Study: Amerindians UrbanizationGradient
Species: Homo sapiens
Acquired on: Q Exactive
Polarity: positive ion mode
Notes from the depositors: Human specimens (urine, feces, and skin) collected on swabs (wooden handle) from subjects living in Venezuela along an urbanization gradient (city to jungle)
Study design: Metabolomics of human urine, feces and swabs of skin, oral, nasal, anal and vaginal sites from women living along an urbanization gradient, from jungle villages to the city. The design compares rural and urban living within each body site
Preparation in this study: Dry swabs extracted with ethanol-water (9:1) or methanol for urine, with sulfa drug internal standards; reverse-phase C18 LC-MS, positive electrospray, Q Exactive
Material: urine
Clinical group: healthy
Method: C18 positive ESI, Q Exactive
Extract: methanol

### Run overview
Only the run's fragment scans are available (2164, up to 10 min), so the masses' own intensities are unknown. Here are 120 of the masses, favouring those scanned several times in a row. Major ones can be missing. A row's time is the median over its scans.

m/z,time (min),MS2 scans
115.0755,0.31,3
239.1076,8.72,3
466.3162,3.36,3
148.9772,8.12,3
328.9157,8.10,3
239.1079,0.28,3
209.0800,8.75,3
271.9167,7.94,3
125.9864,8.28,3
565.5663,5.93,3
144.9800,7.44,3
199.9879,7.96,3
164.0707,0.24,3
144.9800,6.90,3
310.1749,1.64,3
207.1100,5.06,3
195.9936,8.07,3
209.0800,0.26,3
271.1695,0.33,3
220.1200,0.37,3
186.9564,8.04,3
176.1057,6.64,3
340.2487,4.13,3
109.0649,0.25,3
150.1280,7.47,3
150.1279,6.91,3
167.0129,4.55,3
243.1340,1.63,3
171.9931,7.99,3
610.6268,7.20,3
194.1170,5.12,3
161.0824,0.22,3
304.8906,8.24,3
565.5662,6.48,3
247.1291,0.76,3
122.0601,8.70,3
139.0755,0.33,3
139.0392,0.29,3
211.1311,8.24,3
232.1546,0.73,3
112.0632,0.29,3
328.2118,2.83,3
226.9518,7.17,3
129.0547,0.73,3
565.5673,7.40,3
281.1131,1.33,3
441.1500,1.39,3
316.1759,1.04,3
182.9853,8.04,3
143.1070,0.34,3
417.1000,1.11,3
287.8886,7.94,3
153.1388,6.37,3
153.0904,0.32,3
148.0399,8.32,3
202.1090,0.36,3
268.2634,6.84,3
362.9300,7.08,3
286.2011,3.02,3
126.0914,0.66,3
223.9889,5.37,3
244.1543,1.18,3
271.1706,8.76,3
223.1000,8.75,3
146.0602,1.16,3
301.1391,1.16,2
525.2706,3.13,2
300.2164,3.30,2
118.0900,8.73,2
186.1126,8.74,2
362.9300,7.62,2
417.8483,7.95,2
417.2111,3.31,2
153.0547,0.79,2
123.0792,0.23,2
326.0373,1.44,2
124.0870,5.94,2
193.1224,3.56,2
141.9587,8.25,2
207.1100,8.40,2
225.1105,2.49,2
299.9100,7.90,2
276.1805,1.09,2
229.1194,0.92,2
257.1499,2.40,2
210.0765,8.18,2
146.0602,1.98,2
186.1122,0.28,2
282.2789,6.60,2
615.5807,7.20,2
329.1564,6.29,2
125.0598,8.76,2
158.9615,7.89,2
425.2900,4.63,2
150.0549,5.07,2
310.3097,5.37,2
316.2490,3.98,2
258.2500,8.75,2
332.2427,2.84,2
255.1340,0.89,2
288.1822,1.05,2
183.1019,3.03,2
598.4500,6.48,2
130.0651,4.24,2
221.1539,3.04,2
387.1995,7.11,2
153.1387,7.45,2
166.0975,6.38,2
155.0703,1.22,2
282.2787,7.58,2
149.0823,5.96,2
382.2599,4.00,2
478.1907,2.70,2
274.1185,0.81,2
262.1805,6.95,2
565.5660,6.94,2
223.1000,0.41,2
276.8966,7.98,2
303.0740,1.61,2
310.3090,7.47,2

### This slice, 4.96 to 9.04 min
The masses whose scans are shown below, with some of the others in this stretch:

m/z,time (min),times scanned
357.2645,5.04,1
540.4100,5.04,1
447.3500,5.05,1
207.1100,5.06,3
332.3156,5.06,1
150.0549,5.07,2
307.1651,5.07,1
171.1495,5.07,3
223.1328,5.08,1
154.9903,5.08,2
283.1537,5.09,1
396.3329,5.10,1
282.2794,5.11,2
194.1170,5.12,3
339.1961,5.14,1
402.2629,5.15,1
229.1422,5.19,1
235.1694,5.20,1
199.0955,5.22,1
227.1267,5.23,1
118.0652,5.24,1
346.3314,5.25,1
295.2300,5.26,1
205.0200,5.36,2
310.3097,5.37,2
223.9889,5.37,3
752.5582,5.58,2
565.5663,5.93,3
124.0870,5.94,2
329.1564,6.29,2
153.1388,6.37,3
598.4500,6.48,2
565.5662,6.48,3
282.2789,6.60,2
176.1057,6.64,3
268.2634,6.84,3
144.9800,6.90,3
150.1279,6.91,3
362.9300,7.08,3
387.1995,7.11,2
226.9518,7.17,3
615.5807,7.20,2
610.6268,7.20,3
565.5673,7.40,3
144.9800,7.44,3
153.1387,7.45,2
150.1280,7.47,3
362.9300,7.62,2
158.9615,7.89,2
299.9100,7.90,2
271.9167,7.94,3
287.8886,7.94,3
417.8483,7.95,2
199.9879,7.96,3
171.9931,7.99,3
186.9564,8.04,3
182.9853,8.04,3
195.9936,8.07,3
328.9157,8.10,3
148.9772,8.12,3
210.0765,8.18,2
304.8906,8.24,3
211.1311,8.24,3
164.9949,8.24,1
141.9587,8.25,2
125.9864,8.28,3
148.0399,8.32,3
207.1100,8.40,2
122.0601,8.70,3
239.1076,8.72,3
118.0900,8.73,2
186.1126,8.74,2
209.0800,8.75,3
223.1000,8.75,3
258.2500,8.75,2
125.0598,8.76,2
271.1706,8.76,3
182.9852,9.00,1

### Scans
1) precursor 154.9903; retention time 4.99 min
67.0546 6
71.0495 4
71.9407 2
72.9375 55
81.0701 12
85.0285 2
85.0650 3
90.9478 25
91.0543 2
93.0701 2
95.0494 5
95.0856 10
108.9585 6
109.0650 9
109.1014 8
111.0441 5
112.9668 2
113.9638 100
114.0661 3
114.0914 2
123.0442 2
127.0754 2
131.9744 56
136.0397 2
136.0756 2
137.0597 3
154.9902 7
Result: Likely inorganic or metal-containing ion. (p = 0.80)

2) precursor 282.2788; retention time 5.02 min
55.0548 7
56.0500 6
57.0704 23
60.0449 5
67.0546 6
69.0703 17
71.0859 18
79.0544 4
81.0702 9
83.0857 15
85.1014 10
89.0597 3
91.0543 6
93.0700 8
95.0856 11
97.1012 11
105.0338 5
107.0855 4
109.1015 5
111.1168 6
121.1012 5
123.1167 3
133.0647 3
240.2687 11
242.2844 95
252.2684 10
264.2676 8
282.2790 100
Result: Tentative composition C18H36NO+. May be an in-source fragment. (p = 0.61).
Peak formulas, by exact mass: 55.0548 C4H7+; 56.0500 C3H6N+; 57.0704 C4H9+; 60.0449 C2H6NO+; 67.0546 C5H7+; 69.0703 C5H9+; 71.0859 C5H11+; 81.0702 C6H9+; 83.0857 C6H11+; 85.1014 C6H13+; 91.0543 C7H7+; 93.0700 C7H9+; 95.0856 C7H11+; 97.1012 C7H13+; 107.0855 C8H11+; 109.1015 C8H13+; 111.1168 C8H15+; 121.1012 C9H13+; 240.2687 C16H34N+ loss of C2H2O; 252.2684 C17H34N+ loss of CH2O; 264.2676 C18H34N+ loss of H2O; 282.2790 precursor

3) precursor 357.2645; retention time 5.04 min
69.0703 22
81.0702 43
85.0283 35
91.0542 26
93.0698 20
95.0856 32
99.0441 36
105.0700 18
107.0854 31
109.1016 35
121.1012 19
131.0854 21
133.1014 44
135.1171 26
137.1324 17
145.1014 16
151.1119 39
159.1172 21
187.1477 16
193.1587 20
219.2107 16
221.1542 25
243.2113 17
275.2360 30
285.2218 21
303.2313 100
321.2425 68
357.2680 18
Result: Likely formula C20H36O5 ([M+H]+, ion C20H37O5+). (p = 0.71).
Peak formulas, by exact mass: 69.0703 C5H9+; 81.0702 C6H9+; 85.0283 C4H5O2+; 91.0542 C7H7+; 93.0698 C7H9+; 95.0856 C7H11+; 99.0441 C5H7O2+; 105.0700 C8H9+; 107.0854 C8H11+; 109.1016 C8H13+; 121.1012 C9H13+; 131.0854 C10H11+; 133.1014 C10H13+; 135.1171 C10H15+; 137.1324 C10H17+; 145.1014 C11H13+; 151.1119 C10H15O+; 159.1172 C12H15+; 187.1477 C14H19+; 193.1587 C13H21O+; 219.2107 C16H27+; 243.2113 C18H27+; 275.2360 C19H31O+; 285.2218 C20H29O+; 303.2313 C20H31O2+ loss of 3 H2O; 321.2425 C20H33O3+ loss of 2 H2O; 357.2680 precursor

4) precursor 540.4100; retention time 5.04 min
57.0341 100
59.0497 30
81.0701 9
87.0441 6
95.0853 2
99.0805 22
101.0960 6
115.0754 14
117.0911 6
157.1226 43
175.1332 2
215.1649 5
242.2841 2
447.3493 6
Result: Likely formula C27H54O9 ([M+NH4]+, ion C27H58NO9+). (p = 0.88). Class: Organooxygen compounds.
Candidates for C27H54O9 [M+NH4]+, with the chance of each: C=CCOCC(C)OCC(C)OCC(C)OCC(C)OCC(C)OCC(C)OCC(C)OCC(C)O (in silico) (0.19); C=CCOC(C)COC(C)COC(C)COC(C)COC(C)COC(C)COC(C)COC(C)CO (in silico) (0.03); none of these (0.78)
Peak formulas, by exact mass: 57.0341 C3H5O+; 59.0497 C3H7O+; 81.0701 C6H9+; 87.0441 C4H7O2+; 99.0805 C6H11O+; 101.0960 C6H13O+; 115.0754 C6H11O2+; 117.0911 C6H13O2+; 157.1226 C9H17O2+; 215.1649 C12H23O3+

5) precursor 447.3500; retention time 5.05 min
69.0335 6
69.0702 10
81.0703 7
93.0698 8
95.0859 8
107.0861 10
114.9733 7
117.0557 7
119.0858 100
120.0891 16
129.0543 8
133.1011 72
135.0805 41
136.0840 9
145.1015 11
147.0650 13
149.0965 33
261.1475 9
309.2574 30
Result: Tentative composition C28H47O4+. This scan alone may not settle the call. (p = 0.55).
Peak formulas, by exact mass: 69.0335 C4H5O+; 69.0702 C5H9+; 81.0703 C6H9+; 93.0698 C7H9+; 95.0859 C7H11+; 107.0861 C8H11+; 117.0557 C5H9O3+; 119.0858 C9H11+; 129.0543 C6H9O3+; 133.1011 C10H13+; 135.0805 C9H11O+; 145.1015 C11H13+; 147.0650 C6H11O4+; 149.0965 C10H13O+; 261.1475 C16H21O3+

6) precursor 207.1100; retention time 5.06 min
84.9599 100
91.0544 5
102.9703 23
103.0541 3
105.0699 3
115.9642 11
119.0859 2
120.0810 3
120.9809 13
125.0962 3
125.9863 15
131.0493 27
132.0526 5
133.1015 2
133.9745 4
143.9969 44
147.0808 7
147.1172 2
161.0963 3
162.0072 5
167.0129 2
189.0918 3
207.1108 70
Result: Tentative composition C9H16N2NaO2+. Another ion of the same compound would help confirm this. Some main peaks are unassigned, so the spectrum may be mixed.

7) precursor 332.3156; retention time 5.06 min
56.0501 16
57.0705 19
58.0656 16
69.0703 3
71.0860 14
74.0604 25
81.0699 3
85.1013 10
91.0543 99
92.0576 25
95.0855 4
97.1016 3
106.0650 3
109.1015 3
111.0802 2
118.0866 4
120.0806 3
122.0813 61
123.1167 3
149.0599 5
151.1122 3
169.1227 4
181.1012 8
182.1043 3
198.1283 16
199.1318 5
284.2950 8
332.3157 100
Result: Tentative composition C19H42NO3+. (p = 0.78).
Candidates for C19H42NO3 [M]+, with the chance of each: CCCCCCCCCCCCCCC[N+](O)(CCO)CCO (in silico) (0.12); none of these (0.88)
Peak formulas, by exact mass: 56.0501 C3H6N+; 57.0705 C4H9+; 58.0656 C3H8N+; 71.0860 C5H11+; 74.0604 C3H8NO+; 85.1013 C6H13+; 91.0543 C7H7+; 95.0855 C7H11+; 122.0813 C4H12NO3+; 169.1227 C10H17O2+; 284.2950 C18H38NO+ loss of CH4O2; 332.3157 precursor

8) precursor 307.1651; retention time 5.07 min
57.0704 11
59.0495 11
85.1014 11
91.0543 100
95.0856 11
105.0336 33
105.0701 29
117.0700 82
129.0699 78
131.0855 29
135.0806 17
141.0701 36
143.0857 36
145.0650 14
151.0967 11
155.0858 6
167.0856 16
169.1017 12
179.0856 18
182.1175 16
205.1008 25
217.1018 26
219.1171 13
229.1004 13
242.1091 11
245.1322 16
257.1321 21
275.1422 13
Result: By mass alone: 169.1017 C13H13+, 155.0858 C12H11+, 143.0857 C11H11+, 141.0701 C11H9+, 131.0855 C10H11+, 129.0699 C10H9+, 117.0700 C9H9+, 105.0701 C8H9+, 95.0856 C7H11+, 91.0543 C7H7+, 85.1014 C6H13+, 59.0495 C3H7O+, 57.0704 C4H9+. Commonly read as 91.0543 (benzyl or tropylium), though other structures fit. Formula candidates: C16H23N2O4+ 0.26.

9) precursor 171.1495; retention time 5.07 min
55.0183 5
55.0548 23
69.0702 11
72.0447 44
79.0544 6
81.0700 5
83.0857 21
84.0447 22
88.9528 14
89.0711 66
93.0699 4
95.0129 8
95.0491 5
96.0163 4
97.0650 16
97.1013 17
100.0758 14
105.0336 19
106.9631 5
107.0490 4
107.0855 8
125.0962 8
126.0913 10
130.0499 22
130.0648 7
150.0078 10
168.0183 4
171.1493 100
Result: Tentatively 3-Cyclohexyl-1,1-dimethylurea, CN(C)C(=O)NC1CCCCC1 or a related isomer (C9H18N2O, [M+H]+). (p = 0.55).
Candidates for C9H18N2O [M+H]+, with the chance of each: 3-Cyclohexyl-1,1-dimethylurea, CN(C)C(=O)NC1CCCCC1 (0.43); none of these (0.57)
Peak formulas, by exact mass: 55.0183 C3H3O+; 55.0548 C4H7+; 69.0702 C5H9+; 72.0447 C3H6NO+ loss of C6H13N; 79.0544 C6H7+; 81.0700 C6H9+ loss of C3H10N2O; 83.0857 C6H11+ loss of C3H8N2O; 84.0447 C4H6NO+ loss of C5H13N; 89.0711 C3H9N2O+ loss of C6H10; 93.0699 C7H9+; 97.0650 C6H9O+ loss of C3H10N2; 97.1013 C7H13+ loss of C2H6N2O; 100.0758 C5H10NO+ loss of C4H9N; 107.0855 C8H11+; 125.0962 C8H13O+ loss of CH6N2; 126.0913 C7H12NO+ loss of C2H7N; 171.1493 precursor

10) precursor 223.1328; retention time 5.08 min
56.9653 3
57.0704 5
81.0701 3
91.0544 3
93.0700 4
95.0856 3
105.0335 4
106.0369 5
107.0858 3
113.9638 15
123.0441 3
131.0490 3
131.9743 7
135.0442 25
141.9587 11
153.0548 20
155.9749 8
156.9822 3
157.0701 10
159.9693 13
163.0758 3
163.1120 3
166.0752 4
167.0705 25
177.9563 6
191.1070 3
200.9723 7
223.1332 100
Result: Tentative composition C13H19O3+. (p = 0.52).
Peak formulas, by exact mass: 57.0704 C4H9+; 81.0701 C6H9+; 91.0544 C7H7+; 93.0700 C7H9+; 95.0856 C7H11+; 105.0335 C7H5O+; 107.0858 C8H11+; 123.0441 C7H7O2+; 135.0442 C8H7O2+ loss of C5H12O; 153.0548 C8H9O3+ loss of C5H10; 163.0758 C10H11O2+ loss of C3H8O; 163.1120 C11H15O+ loss of C2H4O2; 167.0705 C9H11O3+ loss of C4H8; 191.1070 C12H15O2+ loss of CH4O; 223.1332 precursor

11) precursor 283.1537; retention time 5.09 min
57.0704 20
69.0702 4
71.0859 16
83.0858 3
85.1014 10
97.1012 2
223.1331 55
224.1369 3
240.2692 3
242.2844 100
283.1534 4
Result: Tentative composition C15H23O5+. This spectrum alone may not be enough to confirm it. Some main peaks are unassigned, so the spectrum may be mixed.

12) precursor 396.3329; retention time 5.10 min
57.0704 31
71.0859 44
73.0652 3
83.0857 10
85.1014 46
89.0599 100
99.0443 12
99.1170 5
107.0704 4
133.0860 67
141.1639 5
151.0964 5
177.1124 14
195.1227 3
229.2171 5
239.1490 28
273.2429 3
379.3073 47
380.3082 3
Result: Tentatively 2-[2-[2-[2-(2-decoxyethoxy)ethoxy]ethoxy]ethoxy]ethanol, CCCCCCCCCCOCCOCCOCCOCCOCCO or a related isomer (C20H42O6, [M+NH4]+). (p = 0.53). Class: Organooxygen compounds.
Peak formulas, by exact mass: 57.0704 C4H9+; 71.0859 C5H11+; 83.0857 C6H11+; 85.1014 C6H13+; 89.0599 C4H9O2+; 99.0443 C5H7O2+; 99.1170 C7H15+; 133.0860 C6H13O3+; 141.1639 C10H21+; 151.0964 C6H15O4+; 177.1124 C8H17O4+; 239.1490 C10H23O6+; 379.3073 C20H43O6+ loss of NH3

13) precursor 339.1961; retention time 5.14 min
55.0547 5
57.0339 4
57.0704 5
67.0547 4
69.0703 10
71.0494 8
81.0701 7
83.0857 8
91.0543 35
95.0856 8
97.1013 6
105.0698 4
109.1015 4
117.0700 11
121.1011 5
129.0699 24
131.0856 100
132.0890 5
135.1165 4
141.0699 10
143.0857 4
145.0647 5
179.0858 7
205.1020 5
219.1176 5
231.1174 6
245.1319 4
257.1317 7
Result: Likely formula C22H26O3 ([M+H]+, ion C22H27O3+). (p = 0.76).
Peak formulas, by exact mass: 55.0547 C4H7+; 57.0339 C3H5O+; 57.0704 C4H9+; 67.0547 C5H7+; 69.0703 C5H9+; 71.0494 C4H7O+; 81.0701 C6H9+; 83.0857 C6H11+; 91.0543 C7H7+; 95.0856 C7H11+; 97.1013 C7H13+; 105.0698 C8H9+; 109.1015 C8H13+; 117.0700 C9H9+; 121.1011 C9H13+; 129.0699 C10H9+; 131.0856 C10H11+; 141.0699 C11H9+; 143.0857 C11H11+; 145.0647 C10H9O+; 179.0858 C14H11+; 205.1020 C16H13+; 219.1176 C17H15+; 257.1317 C20H17+

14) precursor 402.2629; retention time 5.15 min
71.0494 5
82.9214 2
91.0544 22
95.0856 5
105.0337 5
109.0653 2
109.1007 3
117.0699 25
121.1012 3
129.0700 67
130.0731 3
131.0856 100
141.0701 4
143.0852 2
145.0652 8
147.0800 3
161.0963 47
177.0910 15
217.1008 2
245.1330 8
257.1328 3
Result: Tentative composition C24H36NO4+. This scan alone may not settle the call. (p = 0.81).
Peak formulas, by exact mass: 71.0494 C4H7O+; 91.0544 C7H7+; 95.0856 C7H11+; 105.0337 C7H5O+; 117.0699 C9H9+; 129.0700 C10H9+; 131.0856 C10H11+; 141.0701 C11H9+; 145.0652 C10H9O+; 161.0963 C11H13O+; 177.0910 C11H13O2+

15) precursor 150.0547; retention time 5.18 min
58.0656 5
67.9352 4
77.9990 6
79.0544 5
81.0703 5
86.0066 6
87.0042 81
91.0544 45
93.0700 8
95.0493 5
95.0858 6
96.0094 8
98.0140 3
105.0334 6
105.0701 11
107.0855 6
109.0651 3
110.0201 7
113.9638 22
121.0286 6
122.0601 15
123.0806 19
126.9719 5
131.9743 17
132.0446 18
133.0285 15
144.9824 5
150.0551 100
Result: Ion formula C8H8NO2+; adduct and structure open.

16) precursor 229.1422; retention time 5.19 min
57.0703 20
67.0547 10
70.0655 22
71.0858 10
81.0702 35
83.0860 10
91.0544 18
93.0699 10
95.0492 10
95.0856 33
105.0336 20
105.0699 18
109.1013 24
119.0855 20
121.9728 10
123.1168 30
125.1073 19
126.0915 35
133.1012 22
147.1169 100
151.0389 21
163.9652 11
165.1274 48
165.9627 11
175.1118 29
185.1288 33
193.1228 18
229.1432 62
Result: Neutral losses: CH2O2 + H2O to 165.1274. By mass alone: 125.1073 C7H13N2+, 123.1168 C9H15+, 109.1013 C8H13+, 95.0856 C7H11+, 93.0699 C7H9+, 83.0860 C6H11+, 81.0702 C6H9+, 71.0858 C5H11+, 70.0655 C4H8N+, 67.0547 C5H7+, 57.0703 C4H9+. Commonly read as 70.0655 (proline immonium), though other structures fit.

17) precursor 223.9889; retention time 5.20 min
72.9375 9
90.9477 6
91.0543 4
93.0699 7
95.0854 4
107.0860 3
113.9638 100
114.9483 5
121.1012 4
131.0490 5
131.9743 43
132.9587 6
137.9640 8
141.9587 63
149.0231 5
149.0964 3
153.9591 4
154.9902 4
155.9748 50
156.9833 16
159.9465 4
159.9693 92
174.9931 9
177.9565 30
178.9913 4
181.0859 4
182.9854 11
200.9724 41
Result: Likely inorganic or metal-containing ion. (p = 0.80)

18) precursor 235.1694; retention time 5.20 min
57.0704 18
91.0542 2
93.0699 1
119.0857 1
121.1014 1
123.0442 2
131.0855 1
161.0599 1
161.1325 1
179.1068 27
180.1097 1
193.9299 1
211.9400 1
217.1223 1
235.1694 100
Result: Tentatively 3,5-Ditert-butyl-4-hydroxybenzaldehyde, CC(C)(C)c1cc(C=O)cc(C(C)(C)C)c1O or a related isomer (C15H22O2, [M+H]+). (p = 0.58).
Candidates for C15H22O2 [M+H]+, with the chance of each: 3,5-Ditert-butyl-4-hydroxybenzaldehyde, CC(C)(C)c1cc(C=O)cc(C(C)(C)C)c1O (0.44); 3,5-Di-tert-butylsalicylaldehyde, CC(C)(C)c1cc(C=O)c(O)c(C(C)(C)C)c1 (0.06); none of these (0.50)
Peak formulas, by exact mass: 57.0704 C4H9+; 91.0542 C7H7+; 121.1014 C9H13+; 123.0442 C7H7O2+; 131.0855 C10H11+; 179.1068 C11H15O2+ loss of C4H8; 235.1694 precursor

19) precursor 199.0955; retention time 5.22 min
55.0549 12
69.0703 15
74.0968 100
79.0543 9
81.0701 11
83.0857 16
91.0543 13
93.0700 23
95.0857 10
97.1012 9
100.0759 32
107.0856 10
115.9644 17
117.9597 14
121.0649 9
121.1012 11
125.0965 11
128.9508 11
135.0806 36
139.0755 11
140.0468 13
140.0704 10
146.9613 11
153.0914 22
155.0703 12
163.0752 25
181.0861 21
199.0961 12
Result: Tentative composition C10H15O4+. (p = 0.55).
Peak formulas, by exact mass: 55.0549 C4H7+; 69.0703 C5H9+; 79.0543 C6H7+; 81.0701 C6H9+; 83.0857 C6H11+; 91.0543 C7H7+; 93.0700 C7H9+; 95.0857 C7H11+; 97.1012 C7H13+; 107.0856 C8H11+ loss of C2H4O4; 121.0649 C8H9O+ loss of C2H6O3; 121.1012 C9H13+ loss of CH2O4; 125.0965 C8H13O+ loss of C2H2O3; 135.0806 C9H11O+ loss of CH2O2 + H2O; 139.0755 C8H11O2+ loss of C2H4O2; 140.0468 C7H8O3+•; 153.0914 C9H13O2+ loss of CH2O2; 155.0703 C8H11O3+ loss of C2H4O; 163.0752 C10H11O2+ loss of 2 H2O; 181.0861 C10H13O3+ loss of H2O; 199.0961 precursor

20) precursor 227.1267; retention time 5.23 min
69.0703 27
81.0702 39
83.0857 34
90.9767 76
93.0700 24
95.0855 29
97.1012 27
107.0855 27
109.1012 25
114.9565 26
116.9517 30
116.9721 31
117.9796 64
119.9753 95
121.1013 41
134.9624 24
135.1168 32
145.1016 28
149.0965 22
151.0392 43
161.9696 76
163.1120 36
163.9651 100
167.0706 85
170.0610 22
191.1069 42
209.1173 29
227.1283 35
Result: Tentative composition C12H19O4+. This scan alone may not settle the call. (p = 0.74).
Peak formulas, by exact mass: 69.0703 C5H9+; 81.0702 C6H9+; 83.0857 C6H11+; 93.0700 C7H9+; 95.0855 C7H11+; 97.1012 C7H13+; 107.0855 C8H11+; 109.1012 C8H13+; 121.1013 C9H13+; 135.1168 C10H15+ loss of C2H4O4; 145.1016 C11H13+; 149.0965 C10H13O+ loss of C2H6O3; 163.1120 C11H15O+ loss of CH2O2 + H2O; 167.0706 C9H11O3+ loss of C3H8O; 191.1069 C12H15O2+ loss of 2 H2O; 209.1173 C12H17O3+ loss of H2O; 227.1283 precursor

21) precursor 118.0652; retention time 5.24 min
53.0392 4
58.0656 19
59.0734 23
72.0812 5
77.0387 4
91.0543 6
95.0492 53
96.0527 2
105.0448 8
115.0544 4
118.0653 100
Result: Ion formula C8H8N+; adduct and structure open.

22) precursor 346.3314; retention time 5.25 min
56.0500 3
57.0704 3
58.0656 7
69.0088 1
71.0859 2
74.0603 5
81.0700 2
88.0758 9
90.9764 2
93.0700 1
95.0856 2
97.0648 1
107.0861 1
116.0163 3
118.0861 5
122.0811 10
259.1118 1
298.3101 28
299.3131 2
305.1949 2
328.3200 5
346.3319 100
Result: Ion formula C20H44NO3+; adduct and structure open. (p = 0.98). Class: Organonitrogen compounds.
Peak formulas, by exact mass: 56.0500 C3H6N+; 57.0704 C4H9+; 58.0656 C3H8N+; 71.0859 C5H11+; 74.0603 C3H8NO+; 81.0700 C6H9+; 88.0758 C4H10NO+; 93.0700 C7H9+; 95.0856 C7H11+; 97.0648 C6H9O+; 107.0861 C8H11+; 118.0861 C5H12NO2+; 122.0811 C4H12NO3+; 298.3101 C19H40NO+ loss of CH4O2; 328.3200 C20H42NO2+ loss of H2O; 346.3319 precursor

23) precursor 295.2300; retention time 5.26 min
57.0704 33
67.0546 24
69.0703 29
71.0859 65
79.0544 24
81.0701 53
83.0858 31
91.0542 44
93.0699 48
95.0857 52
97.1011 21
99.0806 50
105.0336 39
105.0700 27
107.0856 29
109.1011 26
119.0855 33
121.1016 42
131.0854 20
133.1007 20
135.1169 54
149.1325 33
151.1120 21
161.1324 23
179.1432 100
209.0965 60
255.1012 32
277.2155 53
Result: By mass alone: 95.0857 C7H11+, 93.0699 C7H9+, 91.0542 C7H7+, 83.0858 C6H11+, 81.0701 C6H9+, 79.0544 C6H7+, 71.0859 C5H11+, 69.0703 C5H9+, 67.0546 C5H7+, 57.0704 C4H9+. Commonly read as 91.0542 (benzyl or tropylium), though other structures fit.

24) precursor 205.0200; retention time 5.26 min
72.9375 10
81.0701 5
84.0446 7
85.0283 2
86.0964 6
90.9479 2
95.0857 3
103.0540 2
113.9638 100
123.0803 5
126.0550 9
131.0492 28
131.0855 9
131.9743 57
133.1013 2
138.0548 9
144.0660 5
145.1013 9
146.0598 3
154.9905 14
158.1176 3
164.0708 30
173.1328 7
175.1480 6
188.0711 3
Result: Likely inorganic or metal-containing ion. This scan alone may not settle the call. (p = 0.78)

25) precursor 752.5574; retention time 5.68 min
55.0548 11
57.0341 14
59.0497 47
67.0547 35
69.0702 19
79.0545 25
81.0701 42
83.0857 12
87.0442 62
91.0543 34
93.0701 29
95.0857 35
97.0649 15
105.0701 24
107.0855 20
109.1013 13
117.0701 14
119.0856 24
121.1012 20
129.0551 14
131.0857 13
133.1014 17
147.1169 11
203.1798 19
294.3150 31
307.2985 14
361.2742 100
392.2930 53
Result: Level 3: C43H78NO7P | [M+H]+ | PE O-38:5 or isomer. Belongs to ether phosphatidylethanolamine.
Peak formulas, by exact mass: 91.0543 C7H7+; 93.0701 C7H9+; 95.0857 C7H11+; 97.0649 C6H9O+; 105.0701 C8H9+; 107.0855 C8H11+; 109.1013 C8H13+; 117.0701 C9H9+; 119.0856 C9H11+; 121.1012 C9H13+; 129.0551 C6H9O3+; 131.0857 C10H11+; 133.1014 C10H13+; 147.1169 C11H15+; 203.1798 C15H23+; 294.3150 C20H40N+; 307.2985 C21H39O+; 361.2742 C23H37O3+

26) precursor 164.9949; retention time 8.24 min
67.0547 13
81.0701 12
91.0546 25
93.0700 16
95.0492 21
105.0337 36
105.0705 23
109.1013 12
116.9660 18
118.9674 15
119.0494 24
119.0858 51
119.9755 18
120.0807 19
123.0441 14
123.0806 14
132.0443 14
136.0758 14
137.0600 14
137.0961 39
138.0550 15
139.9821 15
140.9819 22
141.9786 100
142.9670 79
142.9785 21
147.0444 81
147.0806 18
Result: Not annotated.

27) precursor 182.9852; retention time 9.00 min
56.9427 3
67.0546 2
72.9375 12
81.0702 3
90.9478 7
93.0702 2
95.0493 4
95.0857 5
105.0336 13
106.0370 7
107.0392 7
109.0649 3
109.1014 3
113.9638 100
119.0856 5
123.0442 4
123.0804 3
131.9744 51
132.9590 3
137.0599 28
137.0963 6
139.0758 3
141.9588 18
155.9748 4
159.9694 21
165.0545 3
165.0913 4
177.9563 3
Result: Likely iron adduct ion: FeC5H7N2O2+. This scan alone may not settle the call. (p = 0.89)

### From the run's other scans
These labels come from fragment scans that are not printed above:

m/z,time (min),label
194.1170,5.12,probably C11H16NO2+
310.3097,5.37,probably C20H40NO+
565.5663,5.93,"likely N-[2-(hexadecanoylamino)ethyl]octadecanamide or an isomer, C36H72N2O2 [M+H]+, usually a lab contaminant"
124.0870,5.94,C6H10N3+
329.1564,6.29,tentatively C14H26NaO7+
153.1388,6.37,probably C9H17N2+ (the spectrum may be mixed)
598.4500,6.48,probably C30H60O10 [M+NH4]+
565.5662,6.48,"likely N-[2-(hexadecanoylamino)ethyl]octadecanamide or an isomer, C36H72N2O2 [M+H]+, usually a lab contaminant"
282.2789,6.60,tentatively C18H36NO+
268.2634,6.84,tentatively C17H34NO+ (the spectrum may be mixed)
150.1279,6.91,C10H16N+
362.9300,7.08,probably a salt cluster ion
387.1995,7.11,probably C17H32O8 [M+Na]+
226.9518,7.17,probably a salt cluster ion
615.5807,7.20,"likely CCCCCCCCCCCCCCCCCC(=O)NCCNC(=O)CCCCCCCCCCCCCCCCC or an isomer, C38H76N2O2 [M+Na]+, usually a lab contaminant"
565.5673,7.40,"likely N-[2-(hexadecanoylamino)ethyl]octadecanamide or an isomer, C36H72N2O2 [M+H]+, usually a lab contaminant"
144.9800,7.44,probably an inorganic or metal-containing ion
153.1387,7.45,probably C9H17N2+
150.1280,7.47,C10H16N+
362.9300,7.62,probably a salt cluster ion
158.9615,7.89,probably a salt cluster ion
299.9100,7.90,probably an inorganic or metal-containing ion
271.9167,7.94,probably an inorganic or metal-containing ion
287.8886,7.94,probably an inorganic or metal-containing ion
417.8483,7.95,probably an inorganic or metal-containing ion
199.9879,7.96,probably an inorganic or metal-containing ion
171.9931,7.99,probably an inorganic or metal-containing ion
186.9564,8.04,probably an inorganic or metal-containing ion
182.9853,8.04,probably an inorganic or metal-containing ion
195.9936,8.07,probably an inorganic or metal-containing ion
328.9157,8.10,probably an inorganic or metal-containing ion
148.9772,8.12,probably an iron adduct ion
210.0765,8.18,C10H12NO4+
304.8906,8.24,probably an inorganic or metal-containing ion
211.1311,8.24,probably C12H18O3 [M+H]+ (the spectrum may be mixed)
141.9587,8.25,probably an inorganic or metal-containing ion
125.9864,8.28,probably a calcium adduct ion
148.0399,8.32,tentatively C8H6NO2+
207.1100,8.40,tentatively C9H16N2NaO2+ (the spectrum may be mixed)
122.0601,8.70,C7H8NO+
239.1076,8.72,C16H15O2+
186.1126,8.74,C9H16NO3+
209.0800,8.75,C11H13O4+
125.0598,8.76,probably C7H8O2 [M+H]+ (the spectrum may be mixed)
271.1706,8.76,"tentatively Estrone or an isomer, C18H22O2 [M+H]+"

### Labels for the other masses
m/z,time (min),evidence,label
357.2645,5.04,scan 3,probably C20H36O5 [M+H]+
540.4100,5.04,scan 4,probably C27H54O9 [M+NH4]+
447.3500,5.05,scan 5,tentatively C28H47O4+
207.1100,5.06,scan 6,tentatively C9H16N2NaO2+ (the spectrum may be mixed)
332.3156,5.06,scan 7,tentatively C19H42NO3+
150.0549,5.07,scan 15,probably C8H8NO2+
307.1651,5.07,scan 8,unknown
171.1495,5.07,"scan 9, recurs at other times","tentatively 3-Cyclohexyl-1,1-dimethylurea or an isomer, C9H18N2O [M+H]+ (perhaps background, or a peak's tail)"
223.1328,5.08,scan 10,tentatively C13H19O3+
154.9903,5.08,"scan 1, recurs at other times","probably an inorganic or metal-containing ion (perhaps background, or a peak's tail)"
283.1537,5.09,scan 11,tentatively C15H23O5+ (the spectrum may be mixed)
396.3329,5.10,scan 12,"tentatively 2-[2-[2-[2-(2-decoxyethoxy)ethoxy]ethoxy]ethoxy]ethanol or an isomer, C20H42O6 [M+NH4]+, usually a lab contaminant"
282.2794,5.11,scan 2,tentatively C18H36NO+
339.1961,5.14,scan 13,probably C22H26O3 [M+H]+
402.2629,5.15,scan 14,tentatively C24H36NO4+
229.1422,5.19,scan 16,unknown
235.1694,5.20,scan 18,"tentatively 3,5-Ditert-butyl-4-hydroxybenzaldehyde or an isomer, C15H22O2 [M+H]+, usually a lab contaminant"
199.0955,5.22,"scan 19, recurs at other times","tentatively C10H15O4+ (perhaps background, or a peak's tail)"
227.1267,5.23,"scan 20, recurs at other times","tentatively C12H19O4+ (perhaps background, or a peak's tail)"
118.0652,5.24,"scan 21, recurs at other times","probably C8H8N+ (perhaps background, or a peak's tail)"
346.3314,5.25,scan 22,C20H44NO3+
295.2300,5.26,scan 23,unknown
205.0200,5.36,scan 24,probably an inorganic or metal-containing ion
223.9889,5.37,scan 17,probably an inorganic or metal-containing ion
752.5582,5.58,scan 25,"tentatively PE O-38:5 or an isomer, C43H78NO7P [M+H]+"
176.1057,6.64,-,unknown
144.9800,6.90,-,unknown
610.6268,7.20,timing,"probably [M+NH4]+ of the molecule that gives 615.5807 (C38H76N2O2), usually a lab contaminant"
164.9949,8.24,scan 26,unknown
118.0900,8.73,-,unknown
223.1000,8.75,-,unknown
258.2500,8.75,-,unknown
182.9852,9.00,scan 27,probably an iron adduct ion

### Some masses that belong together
- At 7.20 min, 2 masses probably come from one molecule, likely CCCCCCCCCCCCCCCCCC(=O)NCCNC(=O)CCCCCCCCCCCCCCCCC or an isomer (C38H76N2O2), usually a lab contaminant: 615.5807 [M+Na]+ and 610.6268 [M+NH4]+.